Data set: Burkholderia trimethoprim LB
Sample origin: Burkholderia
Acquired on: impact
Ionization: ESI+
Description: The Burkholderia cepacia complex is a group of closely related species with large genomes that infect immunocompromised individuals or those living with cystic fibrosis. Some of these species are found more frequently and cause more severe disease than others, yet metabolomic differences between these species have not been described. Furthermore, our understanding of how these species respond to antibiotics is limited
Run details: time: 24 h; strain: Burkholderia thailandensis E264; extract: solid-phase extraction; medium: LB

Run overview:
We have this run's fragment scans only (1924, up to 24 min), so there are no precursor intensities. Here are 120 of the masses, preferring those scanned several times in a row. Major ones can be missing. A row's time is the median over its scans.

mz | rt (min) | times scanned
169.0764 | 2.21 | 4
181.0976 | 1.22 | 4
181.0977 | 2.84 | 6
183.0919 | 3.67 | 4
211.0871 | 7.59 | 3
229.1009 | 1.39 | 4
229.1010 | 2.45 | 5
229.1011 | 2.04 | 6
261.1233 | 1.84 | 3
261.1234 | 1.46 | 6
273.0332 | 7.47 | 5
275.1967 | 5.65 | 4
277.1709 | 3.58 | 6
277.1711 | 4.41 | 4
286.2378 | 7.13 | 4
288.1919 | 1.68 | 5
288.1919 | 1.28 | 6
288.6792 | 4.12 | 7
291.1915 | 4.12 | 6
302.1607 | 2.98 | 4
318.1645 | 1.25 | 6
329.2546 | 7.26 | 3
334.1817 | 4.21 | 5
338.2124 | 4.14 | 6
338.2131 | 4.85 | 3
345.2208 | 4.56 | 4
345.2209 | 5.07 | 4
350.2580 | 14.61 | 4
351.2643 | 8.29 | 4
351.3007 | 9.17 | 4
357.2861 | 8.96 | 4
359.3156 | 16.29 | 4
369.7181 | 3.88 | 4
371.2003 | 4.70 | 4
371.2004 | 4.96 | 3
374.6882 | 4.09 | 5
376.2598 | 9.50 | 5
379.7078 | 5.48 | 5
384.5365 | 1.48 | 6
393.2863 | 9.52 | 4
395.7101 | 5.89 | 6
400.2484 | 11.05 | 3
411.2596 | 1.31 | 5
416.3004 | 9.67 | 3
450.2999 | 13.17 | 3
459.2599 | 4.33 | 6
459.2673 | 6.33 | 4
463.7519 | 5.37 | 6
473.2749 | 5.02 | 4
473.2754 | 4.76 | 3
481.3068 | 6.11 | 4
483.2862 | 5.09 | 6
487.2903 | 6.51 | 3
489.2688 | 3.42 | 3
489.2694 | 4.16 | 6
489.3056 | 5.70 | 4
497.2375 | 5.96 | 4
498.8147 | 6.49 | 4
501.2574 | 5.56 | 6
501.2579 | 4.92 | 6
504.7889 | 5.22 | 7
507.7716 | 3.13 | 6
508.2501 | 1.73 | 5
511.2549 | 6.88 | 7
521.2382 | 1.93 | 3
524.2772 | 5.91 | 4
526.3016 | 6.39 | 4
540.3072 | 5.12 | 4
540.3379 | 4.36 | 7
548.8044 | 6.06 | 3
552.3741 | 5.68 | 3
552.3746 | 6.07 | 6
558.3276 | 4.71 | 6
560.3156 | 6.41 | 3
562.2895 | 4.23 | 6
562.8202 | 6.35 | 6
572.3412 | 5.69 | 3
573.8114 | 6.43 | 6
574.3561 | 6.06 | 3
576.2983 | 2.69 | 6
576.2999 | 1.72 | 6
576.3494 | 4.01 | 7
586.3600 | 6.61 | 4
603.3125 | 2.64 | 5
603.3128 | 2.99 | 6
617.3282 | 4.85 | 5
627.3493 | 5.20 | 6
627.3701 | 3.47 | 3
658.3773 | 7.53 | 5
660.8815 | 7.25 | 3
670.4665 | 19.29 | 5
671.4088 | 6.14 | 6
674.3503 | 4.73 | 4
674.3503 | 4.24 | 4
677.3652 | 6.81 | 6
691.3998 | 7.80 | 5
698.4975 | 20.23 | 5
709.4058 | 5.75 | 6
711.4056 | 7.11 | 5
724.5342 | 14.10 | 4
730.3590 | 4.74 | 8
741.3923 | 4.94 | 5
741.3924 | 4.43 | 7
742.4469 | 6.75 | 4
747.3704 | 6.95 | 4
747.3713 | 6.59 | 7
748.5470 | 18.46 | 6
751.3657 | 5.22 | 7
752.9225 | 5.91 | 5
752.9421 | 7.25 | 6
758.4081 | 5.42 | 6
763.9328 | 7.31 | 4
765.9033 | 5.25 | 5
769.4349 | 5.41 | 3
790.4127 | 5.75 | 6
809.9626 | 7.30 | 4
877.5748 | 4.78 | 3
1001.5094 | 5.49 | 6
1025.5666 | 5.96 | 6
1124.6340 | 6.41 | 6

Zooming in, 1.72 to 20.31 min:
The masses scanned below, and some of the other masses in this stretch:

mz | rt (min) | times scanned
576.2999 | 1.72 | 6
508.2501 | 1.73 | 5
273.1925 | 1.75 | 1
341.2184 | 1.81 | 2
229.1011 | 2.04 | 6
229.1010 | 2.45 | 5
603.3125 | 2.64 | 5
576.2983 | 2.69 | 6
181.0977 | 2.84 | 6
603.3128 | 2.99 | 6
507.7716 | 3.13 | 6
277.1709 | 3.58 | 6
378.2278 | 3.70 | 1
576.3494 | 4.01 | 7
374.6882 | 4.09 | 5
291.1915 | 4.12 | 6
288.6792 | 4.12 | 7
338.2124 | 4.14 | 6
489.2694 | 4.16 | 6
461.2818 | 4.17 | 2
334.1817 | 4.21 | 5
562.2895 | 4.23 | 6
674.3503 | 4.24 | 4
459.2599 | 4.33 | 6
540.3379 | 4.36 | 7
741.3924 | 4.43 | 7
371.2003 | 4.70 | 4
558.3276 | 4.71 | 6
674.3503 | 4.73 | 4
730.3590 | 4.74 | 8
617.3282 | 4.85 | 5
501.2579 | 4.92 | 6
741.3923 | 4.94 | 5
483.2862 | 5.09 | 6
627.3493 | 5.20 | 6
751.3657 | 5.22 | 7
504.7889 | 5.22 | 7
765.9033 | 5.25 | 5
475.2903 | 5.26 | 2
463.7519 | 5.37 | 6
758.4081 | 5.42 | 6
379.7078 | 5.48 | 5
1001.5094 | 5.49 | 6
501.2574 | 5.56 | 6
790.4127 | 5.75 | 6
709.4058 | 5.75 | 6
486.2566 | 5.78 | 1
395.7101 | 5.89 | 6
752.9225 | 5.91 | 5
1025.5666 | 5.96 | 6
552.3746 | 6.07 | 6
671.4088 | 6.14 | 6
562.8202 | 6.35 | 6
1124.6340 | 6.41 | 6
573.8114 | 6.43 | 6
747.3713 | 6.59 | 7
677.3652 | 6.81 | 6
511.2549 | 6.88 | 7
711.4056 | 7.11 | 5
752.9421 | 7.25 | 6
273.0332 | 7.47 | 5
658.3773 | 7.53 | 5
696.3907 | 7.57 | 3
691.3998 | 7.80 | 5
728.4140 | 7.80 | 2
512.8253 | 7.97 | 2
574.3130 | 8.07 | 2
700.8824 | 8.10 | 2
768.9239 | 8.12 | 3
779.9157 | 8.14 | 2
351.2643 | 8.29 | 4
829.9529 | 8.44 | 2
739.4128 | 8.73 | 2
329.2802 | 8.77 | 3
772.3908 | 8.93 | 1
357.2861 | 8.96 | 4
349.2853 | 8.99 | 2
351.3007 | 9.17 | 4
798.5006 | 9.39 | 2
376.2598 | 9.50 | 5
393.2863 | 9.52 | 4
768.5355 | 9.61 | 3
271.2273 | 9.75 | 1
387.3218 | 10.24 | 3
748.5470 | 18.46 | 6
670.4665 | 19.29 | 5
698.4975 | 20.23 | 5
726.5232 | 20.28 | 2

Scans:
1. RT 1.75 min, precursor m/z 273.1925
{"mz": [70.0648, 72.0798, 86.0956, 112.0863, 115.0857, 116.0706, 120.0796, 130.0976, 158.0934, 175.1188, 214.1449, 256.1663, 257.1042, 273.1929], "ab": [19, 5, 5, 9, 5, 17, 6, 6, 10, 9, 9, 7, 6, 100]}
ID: Likely formula C12H24N4O3 ([M+H]+, ion C12H25N4O3+). Confidence 0.98.
Peaks:
  70.0648: C4H8N+
  72.0798: C4H10N+
  86.0956: C5H12N+
  112.0863: C5H10N3+
  115.0857: C5H11N2O+
  116.0706: C5H10NO2+
  130.0976: C5H12N3O+
  175.1188: C6H15N4O2+ (loss of C6H10O)
  256.1663: C12H22N3O3+ (loss of NH3)
  273.1929: C12H25N4O3+ (precursor)

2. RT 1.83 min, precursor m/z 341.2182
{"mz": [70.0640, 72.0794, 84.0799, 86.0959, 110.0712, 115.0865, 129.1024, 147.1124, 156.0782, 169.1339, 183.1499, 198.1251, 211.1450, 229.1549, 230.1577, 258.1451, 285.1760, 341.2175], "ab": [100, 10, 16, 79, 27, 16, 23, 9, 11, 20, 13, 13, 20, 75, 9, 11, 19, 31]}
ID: Likely formula C16H28N4O4 ([M+H]+, ion C16H29N4O4+). Confidence 0.94.
Peaks:
  84.0799: C5H10N+
  86.0959: C5H12N+
  110.0712: C5H8N3+
  115.0865: C5H11N2O+
  129.1024: C6H13N2O+
  147.1124: C6H15N2O2+
  169.1339: C9H17N2O+
  211.1450: C11H19N2O2+
  229.1549: C11H21N2O3+
  258.1451: C11H20N3O4+ (loss of C5H9N)
  341.2175: C16H29N4O4+ (precursor)

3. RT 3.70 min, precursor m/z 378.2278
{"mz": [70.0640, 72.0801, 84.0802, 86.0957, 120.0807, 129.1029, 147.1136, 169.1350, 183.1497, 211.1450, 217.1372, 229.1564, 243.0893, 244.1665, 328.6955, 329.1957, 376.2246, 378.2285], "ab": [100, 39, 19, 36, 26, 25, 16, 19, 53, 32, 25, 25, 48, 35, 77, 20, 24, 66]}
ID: Low-mass fragments fit 129.1029 C6H13N2O+, 84.0802 C5H10N+. Commonly read as 84.0802 (lysine or pipecolate immonium), though other structures fit.

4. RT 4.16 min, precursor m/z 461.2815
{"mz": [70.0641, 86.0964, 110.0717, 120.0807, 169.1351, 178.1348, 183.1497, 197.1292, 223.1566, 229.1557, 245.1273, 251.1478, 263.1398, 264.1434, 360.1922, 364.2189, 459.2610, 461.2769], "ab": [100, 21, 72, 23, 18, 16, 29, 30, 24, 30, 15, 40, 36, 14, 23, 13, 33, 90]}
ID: Low-mass fragments fit 86.0964 C5H12N+. Commonly read as 86.0964 (leucine or isoleucine immonium), though other structures fit.

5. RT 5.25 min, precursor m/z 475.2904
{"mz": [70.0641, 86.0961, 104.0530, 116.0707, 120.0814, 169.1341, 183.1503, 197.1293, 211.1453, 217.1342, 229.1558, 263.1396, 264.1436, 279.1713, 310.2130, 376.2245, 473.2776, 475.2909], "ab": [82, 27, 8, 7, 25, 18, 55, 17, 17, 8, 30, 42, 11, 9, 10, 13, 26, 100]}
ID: Likely formula C25H38N4O5 ([M+H]+, ion C25H39N4O5+).

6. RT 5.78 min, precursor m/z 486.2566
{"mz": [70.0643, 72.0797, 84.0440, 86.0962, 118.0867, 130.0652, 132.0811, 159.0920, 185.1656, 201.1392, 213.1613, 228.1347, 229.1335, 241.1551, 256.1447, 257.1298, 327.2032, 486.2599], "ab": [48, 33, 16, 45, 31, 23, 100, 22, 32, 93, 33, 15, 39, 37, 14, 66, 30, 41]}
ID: Low-mass fragments fit 159.0920 C10H11N2+, 132.0811 C9H10N+, 130.0652 C9H8N+, 118.0867 C5H12NO2+, 86.0962 C5H12N+, 84.0440 C4H6NO+. Commonly read as 159.0920 (tryptophan immonium), 130.0652 (indole methylene), 86.0962 (leucine or isoleucine immonium), though other structures fit.

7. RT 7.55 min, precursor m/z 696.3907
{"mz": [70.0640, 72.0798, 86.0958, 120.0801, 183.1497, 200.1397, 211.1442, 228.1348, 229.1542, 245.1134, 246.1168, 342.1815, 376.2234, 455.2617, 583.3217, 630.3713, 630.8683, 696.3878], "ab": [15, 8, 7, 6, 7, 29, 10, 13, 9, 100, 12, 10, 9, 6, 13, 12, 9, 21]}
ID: Tentative composition C32H54N7O10+. This scan alone may not settle the call. Confidence 0.57.
Peaks:
  72.0798: C4H10N+
  86.0958: C5H12N+
  200.1397: C9H18N3O2+
  211.1442: C11H19N2O2+
  228.1348: C10H18N3O3+
  229.1542: C11H21N2O3+
  245.1134: C10H17N2O5+
  342.1815: C19H24N3O3+
  630.3713: C29H52N5O10+ (loss of C3H2N2)
  696.3878: C32H54N7O10+ (precursor)

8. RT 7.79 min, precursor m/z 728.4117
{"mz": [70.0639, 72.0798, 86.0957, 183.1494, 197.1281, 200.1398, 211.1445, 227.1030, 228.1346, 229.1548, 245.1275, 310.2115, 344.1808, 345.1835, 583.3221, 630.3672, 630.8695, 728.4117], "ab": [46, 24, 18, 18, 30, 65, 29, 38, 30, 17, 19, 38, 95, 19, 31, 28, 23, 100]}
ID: Unknown.

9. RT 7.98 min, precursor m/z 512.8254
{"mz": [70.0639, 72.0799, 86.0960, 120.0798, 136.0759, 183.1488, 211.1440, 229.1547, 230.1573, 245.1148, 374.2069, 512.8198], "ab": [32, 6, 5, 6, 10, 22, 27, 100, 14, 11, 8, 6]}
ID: Low-mass fragments fit 136.0759 C8H10NO+, 86.0960 C5H12N+.

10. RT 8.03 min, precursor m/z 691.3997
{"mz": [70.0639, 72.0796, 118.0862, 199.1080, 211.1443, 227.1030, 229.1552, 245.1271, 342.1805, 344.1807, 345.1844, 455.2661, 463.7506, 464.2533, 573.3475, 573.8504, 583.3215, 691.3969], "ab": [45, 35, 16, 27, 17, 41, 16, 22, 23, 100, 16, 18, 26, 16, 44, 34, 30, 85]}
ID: Low-mass fragments fit 118.0862 C5H12NO2+.

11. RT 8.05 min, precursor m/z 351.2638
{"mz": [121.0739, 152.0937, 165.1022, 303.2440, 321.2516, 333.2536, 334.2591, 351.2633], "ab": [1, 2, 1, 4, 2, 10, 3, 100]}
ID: Tentative composition C20H35N2O3+. Confidence 0.82.
Peaks:
  152.0937: C8H12N2O+•
  165.1022: C9H13N2O+
  303.2440: C19H31N2O+ (loss of CH4O2)
  333.2536: C20H33N2O2+ (loss of H2O)
  351.2633: C20H35N2O3+ (precursor)

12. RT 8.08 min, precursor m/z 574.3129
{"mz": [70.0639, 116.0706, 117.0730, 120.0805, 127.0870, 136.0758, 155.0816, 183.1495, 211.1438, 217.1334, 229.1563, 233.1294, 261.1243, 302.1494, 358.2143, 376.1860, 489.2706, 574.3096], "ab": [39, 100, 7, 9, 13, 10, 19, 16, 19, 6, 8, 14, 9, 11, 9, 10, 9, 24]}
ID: Low-mass fragments fit 155.0816 C7H11N2O2+, 136.0758 C8H10NO+, 127.0870 C6H11N2O+, 116.0706 C5H10NO2+.

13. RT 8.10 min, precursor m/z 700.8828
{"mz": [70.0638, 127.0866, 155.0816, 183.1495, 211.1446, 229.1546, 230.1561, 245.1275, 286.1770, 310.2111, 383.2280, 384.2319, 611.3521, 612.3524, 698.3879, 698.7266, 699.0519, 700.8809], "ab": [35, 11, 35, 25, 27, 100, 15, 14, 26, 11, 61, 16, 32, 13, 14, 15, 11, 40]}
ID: Low-mass fragments fit 155.0816 C7H11N2O2+, 127.0866 C6H11N2O+.

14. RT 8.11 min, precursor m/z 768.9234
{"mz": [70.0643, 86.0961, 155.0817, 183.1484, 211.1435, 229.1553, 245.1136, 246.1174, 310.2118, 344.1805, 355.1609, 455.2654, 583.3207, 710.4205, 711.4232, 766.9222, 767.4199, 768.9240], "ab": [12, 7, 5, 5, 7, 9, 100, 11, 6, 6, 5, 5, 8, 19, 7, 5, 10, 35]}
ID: Low-mass fragments fit 155.0817 C7H11N2O2+, 86.0961 C5H12N+.

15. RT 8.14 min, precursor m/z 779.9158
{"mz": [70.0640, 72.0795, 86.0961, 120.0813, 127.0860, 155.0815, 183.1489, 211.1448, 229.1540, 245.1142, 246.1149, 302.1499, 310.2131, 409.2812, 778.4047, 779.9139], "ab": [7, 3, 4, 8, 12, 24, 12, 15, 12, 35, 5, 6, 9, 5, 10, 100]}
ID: Low-mass fragments fit 155.0815 C7H11N2O2+, 86.0961 C5H12N+.

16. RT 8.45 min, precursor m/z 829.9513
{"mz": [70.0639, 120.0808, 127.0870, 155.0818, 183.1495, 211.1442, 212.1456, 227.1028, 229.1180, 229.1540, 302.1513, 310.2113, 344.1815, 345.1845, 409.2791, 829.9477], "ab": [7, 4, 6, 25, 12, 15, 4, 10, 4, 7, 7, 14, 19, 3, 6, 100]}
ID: Low-mass fragments fit 155.0818 C7H11N2O2+, 127.0870 C6H11N2O+.

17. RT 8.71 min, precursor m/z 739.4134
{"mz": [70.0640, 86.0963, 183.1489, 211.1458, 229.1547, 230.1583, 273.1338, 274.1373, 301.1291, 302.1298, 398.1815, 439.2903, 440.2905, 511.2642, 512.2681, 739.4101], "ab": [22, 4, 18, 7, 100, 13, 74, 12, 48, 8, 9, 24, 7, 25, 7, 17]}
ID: Likely formula C37H54N8O8 ([M+H]+, ion C37H55N8O8+). Confidence 0.84.
Peaks:
  229.1547: C11H21N2O3+
  440.2905: C26H38N3O3+
  739.4101: C37H55N8O8+ (precursor)

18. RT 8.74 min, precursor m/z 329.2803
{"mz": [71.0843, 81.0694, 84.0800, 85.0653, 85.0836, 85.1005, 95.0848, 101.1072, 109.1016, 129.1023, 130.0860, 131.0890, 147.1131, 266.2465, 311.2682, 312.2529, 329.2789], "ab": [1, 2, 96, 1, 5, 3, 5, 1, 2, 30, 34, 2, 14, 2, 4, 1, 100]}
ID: Tentatively Lauroyl Lysine, CCCCCCCCCCCC(=O)NCCCCC(N)C(=O)O or a related isomer (C18H36N2O3, [M+H]+). Confidence 0.63.
Peaks:
  84.0800: C5H10N+
  95.0848: C7H11+
  129.1023: C6H13N2O+
  130.0860: C6H12NO2+
  147.1131: C6H15N2O2+
  329.2789: C18H37N2O3+ (precursor)

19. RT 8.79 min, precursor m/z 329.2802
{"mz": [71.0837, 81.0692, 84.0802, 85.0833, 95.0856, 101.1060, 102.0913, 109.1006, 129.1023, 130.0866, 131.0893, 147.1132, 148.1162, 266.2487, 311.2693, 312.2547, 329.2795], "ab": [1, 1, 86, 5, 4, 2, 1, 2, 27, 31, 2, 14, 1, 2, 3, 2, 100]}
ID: Tentatively Lauroyl Lysine, CCCCCCCCCCCC(=O)NCCCCC(N)C(=O)O or a related isomer (C18H36N2O3, [M+H]+). Confidence 0.63.
Peaks:
  84.0802: C5H10N+
  95.0856: C7H11+
  129.1023: C6H13N2O+
  130.0866: C6H12NO2+
  147.1132: C6H15N2O2+
  329.2795: C18H37N2O3+ (precursor)

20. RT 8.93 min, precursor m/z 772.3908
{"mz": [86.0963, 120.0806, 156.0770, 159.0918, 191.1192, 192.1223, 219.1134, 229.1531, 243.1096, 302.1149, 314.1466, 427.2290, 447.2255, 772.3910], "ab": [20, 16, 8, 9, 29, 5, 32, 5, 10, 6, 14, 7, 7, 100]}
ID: Low-mass fragments fit 159.0918 C10H11N2+, 156.0770 C6H10N3O2+, 86.0963 C5H12N+. Commonly read as 159.0918 (tryptophan immonium), 86.0963 (leucine or isoleucine immonium), though other structures fit.

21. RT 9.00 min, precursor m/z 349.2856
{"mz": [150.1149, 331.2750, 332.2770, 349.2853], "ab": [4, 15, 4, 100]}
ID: Likely formula C21H36N2O2 ([M+H]+, ion C21H37N2O2+). Confidence 0.74.
Peaks:
  150.1149: C9H14N2+•
  331.2750: C21H35N2O+ (loss of H2O)
  349.2853: C21H37N2O2+ (precursor)

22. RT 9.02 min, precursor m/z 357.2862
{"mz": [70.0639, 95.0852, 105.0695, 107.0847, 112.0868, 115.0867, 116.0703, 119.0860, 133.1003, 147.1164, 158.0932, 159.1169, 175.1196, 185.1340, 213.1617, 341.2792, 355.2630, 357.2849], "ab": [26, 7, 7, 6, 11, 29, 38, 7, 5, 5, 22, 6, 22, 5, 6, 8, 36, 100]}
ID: Likely Arg-C12:0, CCCCCCCCCCCC(=O)NC(CCCNC(=N)N)C(=O)O or a close isomer (C18H36N4O3, [M+H]+). Confidence 0.79.
Candidates for C18H36N4O3 [M+H]+, with the chance of each:
  Arg-C12:0, CCCCCCCCCCCC(=O)NC(CCCNC(=N)N)C(=O)O (18%)
  not listed (82%)
Peaks:
  95.0852: C7H11+
  105.0695: C8H9+
  107.0847: C8H11+
  112.0868: C5H10N3+
  115.0867: C5H11N2O+
  116.0703: C5H10NO2+
  119.0860: C9H11+
  133.1003: C10H13+
  147.1164: C11H15+
  158.0932: C6H12N3O2+
  159.1169: C12H15+
  175.1196: C6H15N4O2+
  357.2849: C18H37N4O3+ (precursor)

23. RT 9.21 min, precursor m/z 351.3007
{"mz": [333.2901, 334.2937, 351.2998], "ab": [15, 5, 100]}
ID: Likely formula C21H38N2O2 ([M+H]+, ion C21H39N2O2+). This scan alone may not settle the call. Confidence 0.70.
Peaks:
  333.2901: C21H37N2O+ (loss of H2O)
  351.2998: C21H39N2O2+ (precursor)

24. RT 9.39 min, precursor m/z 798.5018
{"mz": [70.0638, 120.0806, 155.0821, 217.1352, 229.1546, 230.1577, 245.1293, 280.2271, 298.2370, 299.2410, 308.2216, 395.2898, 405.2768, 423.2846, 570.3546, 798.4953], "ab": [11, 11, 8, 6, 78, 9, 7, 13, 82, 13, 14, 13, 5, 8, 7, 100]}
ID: Low-mass fragments fit 155.0821 C7H11N2O2+.

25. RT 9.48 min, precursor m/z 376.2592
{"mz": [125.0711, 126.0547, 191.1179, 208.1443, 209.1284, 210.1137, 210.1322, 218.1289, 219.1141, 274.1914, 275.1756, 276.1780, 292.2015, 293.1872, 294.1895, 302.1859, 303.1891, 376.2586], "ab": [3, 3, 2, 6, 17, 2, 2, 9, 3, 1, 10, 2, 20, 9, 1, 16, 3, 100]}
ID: Likely CC(C)(C)C(=O)Nc1cc(NC(=O)C(C)(C)C)cc(NC(=O)C(C)(C)C)c1 (C21H33N3O3, [M+H]+). Confidence 0.71.
Candidates for C21H33N3O3 [M+H]+, with the chance of each:
  CC(C)(C)C(=O)Nc1cc(NC(=O)C(C)(C)C)cc(NC(=O)C(C)(C)C)c1 (71%)
  not listed (29%)
Peaks:
  125.0711: C6H9N2O+
  126.0547: C6H8NO2+
  191.1179: C11H15N2O+
  208.1443: C11H18N3O+
  209.1284: C11H17N2O2+
  218.1289: C12H16N3O+
  274.1914: C16H24N3O+
  275.1756: C16H23N2O2+
  292.2015: C16H26N3O2+ (loss of C5H8O)
  293.1872: C16H25N2O3+ (loss of C5H9N)
  302.1859: C17H24N3O2+ (loss of C4H10O)
  376.2586: C21H34N3O3+ (precursor)

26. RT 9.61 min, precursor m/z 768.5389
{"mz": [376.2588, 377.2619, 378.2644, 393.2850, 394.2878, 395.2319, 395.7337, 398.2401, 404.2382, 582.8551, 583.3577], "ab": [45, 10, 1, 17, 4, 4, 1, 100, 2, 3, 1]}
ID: Tentatively CC(C)(C)C(=O)Nc1cc(NC(=O)C(C)(C)C)cc(NC(=O)C(C)(C)C)c1 (C21H33N3O3, [2M+NH4]+). This ion alone may not settle the call. Confidence 0.56.
Peaks:
  376.2588: C21H34N3O3+
  398.2401: C18H32N5O5+

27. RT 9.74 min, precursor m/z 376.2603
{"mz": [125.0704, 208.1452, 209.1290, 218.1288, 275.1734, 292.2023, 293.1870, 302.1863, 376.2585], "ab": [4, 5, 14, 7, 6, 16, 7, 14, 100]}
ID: Tentatively CC(C)(C)C(=O)Nc1cc(NC(=O)C(C)(C)C)cc(NC(=O)C(C)(C)C)c1 (C21H33N3O3, [M+H]+). Confidence 0.70.
Candidates for C21H33N3O3 [M+H]+, with the chance of each:
  CC(C)(C)C(=O)Nc1cc(NC(=O)C(C)(C)C)cc(NC(=O)C(C)(C)C)c1 (70%)
  not listed (30%)
Peaks:
  125.0704: C6H9N2O+
  208.1452: C11H18N3O+
  209.1290: C11H17N2O2+
  218.1288: C12H16N3O+
  292.2023: C16H26N3O2+ (loss of C5H8O)
  293.1870: C16H25N2O3+ (loss of C5H9N)
  302.1863: C17H24N3O2+ (loss of C4H10O)
  376.2585: C21H34N3O3+ (precursor)

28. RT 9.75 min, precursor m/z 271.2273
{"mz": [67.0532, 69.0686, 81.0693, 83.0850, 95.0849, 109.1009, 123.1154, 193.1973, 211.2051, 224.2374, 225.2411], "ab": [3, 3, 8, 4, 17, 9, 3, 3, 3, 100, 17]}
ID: Tentative composition C16H31O3+. This spectrum alone may not be enough to confirm it. Some main peaks are unassigned, so the spectrum may be mixed.

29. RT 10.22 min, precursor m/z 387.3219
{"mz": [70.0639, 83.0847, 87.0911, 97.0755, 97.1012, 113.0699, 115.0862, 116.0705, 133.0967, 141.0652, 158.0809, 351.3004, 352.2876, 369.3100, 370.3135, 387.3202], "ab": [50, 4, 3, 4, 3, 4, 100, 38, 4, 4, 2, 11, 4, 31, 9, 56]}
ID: Tentatively 3-hydroxyhexadecanoyl ornithine, CCCCCCCCCCCCCC(O)CC(=O)NC(CCCN)C(=O)O or a related isomer (C21H42N2O4, [M+H]+). Confidence 0.56. Likely class: Carboxylic acids and derivatives.
Peaks:
  115.0862: C5H11N2O+
  116.0705: C5H10NO2+
  351.3004: C21H39N2O2+ (loss of 2 H2O)
  369.3100: C21H41N2O3+ (loss of H2O)
  387.3202: C21H43N2O4+ (precursor)

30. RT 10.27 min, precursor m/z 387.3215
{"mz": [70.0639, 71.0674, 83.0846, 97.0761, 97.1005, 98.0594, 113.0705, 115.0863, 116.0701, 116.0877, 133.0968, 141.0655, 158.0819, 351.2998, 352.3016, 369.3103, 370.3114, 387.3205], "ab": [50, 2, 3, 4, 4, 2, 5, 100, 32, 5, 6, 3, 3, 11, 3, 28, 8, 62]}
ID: Tentatively 3-hydroxyhexadecanoyl ornithine, CCCCCCCCCCCCCC(O)CC(=O)NC(CCCN)C(=O)O or a related isomer (C21H42N2O4, [M+H]+). Confidence 0.55.
Peaks:
  113.0705: C5H9N2O+
  115.0863: C5H11N2O+
  116.0701: C5H10NO2+
  133.0968: C5H13N2O2+
  351.2998: C21H39N2O2+ (loss of 2 H2O)
  369.3103: C21H41N2O3+ (loss of H2O)
  387.3205: C21H43N2O4+ (precursor)

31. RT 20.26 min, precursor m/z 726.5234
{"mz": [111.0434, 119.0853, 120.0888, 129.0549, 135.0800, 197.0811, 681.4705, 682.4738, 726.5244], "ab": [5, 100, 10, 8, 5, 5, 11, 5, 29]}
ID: Low-mass fragments fit 129.0549 C6H9O3+, 119.0853 C9H11+.

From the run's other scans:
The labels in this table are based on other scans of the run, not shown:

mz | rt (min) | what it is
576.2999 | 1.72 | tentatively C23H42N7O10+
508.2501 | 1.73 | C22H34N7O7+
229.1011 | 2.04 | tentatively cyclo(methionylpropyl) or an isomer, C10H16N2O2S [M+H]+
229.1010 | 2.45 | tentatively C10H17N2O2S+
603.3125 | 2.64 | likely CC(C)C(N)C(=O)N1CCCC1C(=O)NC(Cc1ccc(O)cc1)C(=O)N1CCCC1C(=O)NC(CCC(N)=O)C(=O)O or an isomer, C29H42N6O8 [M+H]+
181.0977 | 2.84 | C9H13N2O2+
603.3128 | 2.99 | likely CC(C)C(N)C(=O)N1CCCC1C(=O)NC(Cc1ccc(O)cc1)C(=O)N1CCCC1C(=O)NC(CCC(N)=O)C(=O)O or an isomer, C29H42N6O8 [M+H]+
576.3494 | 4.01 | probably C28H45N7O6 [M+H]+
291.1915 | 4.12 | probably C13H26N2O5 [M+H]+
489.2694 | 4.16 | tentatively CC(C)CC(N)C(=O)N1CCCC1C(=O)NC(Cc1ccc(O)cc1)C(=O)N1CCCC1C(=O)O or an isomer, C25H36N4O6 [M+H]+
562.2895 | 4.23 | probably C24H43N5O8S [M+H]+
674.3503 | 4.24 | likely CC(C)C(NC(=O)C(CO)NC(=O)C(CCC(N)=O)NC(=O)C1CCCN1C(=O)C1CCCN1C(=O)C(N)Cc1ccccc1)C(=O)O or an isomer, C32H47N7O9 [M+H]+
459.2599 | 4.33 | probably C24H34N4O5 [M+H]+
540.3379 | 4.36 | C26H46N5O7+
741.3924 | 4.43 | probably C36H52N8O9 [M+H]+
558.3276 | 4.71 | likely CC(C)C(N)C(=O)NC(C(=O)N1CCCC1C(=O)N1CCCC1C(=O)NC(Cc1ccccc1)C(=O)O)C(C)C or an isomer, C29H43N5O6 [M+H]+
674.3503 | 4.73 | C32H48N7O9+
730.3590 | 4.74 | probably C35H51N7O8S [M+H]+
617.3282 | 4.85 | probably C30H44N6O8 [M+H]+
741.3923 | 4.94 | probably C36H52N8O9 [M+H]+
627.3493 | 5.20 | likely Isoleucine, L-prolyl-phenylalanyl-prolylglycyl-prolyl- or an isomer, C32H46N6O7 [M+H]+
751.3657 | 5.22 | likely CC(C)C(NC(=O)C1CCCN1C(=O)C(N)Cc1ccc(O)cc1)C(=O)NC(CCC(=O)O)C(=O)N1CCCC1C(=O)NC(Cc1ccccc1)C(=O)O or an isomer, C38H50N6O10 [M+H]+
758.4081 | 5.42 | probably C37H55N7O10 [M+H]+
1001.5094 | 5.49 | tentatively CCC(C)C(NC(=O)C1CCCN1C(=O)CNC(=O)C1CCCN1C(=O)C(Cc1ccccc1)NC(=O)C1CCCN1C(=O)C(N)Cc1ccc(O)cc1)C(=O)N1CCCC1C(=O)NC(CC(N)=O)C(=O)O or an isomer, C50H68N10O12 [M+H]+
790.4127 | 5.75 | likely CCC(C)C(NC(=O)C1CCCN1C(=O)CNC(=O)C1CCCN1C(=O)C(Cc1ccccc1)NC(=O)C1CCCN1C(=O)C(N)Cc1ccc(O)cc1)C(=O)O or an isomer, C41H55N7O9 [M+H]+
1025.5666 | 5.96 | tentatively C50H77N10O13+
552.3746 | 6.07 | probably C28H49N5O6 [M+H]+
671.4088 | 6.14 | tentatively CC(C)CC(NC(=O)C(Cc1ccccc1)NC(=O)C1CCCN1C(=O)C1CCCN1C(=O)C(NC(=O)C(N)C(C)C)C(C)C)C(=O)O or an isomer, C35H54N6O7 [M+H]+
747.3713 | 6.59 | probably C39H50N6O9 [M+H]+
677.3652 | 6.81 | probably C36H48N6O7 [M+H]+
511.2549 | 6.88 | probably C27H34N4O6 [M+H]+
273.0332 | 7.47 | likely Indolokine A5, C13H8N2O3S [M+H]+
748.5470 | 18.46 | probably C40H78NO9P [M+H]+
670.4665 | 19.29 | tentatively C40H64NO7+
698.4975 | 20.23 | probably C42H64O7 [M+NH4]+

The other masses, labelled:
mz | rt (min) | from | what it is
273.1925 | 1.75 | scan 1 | probably C12H24N4O3 [M+H]+
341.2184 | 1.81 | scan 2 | probably C16H28N4O4 [M+H]+
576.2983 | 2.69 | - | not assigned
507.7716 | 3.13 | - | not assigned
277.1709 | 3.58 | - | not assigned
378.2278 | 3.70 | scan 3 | not assigned
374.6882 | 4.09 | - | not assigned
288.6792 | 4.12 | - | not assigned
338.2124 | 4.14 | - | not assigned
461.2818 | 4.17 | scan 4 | not assigned
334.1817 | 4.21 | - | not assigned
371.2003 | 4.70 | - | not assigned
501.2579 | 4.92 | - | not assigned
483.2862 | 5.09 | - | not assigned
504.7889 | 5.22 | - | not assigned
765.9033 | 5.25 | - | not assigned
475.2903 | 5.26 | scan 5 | probably C25H38N4O5 [M+H]+
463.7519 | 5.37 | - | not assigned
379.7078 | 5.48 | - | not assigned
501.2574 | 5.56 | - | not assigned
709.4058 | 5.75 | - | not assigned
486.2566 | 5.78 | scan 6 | not assigned
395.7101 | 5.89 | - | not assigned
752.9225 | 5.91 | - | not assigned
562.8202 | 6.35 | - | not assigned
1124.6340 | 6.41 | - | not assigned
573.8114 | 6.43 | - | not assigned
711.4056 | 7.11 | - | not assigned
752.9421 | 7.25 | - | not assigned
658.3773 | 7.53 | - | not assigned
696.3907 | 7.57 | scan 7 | tentatively C32H54N7O10+
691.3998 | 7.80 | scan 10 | not assigned
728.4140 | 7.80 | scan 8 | not assigned
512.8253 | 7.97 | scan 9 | not assigned
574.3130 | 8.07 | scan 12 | not assigned
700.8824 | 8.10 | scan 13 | not assigned
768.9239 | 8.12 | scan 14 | not assigned
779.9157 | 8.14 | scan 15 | not assigned
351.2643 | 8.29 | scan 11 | tentatively C20H35N2O3+
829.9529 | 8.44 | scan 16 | not assigned
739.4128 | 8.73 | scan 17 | probably C37H54N8O8 [M+H]+
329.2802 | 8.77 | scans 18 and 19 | tentatively Lauroyl Lysine or an isomer, C18H36N2O3 [M+H]+
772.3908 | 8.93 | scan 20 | not assigned
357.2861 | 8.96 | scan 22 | likely Arg-C12:0 or an isomer, C18H36N4O3 [M+H]+
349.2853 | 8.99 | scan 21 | probably C21H36N2O2 [M+H]+
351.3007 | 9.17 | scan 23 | probably C21H38N2O2 [M+H]+
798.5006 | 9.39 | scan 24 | not assigned
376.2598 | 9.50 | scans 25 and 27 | likely CC(C)(C)C(=O)Nc1cc(NC(=O)C(C)(C)C)cc(NC(=O)C(C)(C)C)c1, C21H33N3O3 [M+H]+, usually a lab contaminant
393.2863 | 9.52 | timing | probably [M+NH4]+ of the molecule that gives 376.2598 (C21H33N3O3), usually a lab contaminant
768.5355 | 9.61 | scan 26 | tentatively CC(C)(C)C(=O)Nc1cc(NC(=O)C(C)(C)C)cc(NC(=O)C(C)(C)C)c1, C21H33N3O3 [2M+NH4]+, usually a lab contaminant
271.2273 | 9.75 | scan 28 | tentatively C16H31O3+ (the spectrum may be mixed)
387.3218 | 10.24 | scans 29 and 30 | tentatively 3-hydroxyhexadecanoyl ornithine or an isomer, C21H42N2O4 [M+H]+
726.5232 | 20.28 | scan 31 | not assigned

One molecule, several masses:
- At 9.50 min, 2 masses probably come from one molecule, likely CC(C)(C)C(=O)Nc1cc(NC(=O)C(C)(C)C)cc(NC(=O)C(C)(C)C)c1 (C21H33N3O3), usually a lab contaminant: 376.2598 [M+H]+ and 393.2863 [M+NH4]+.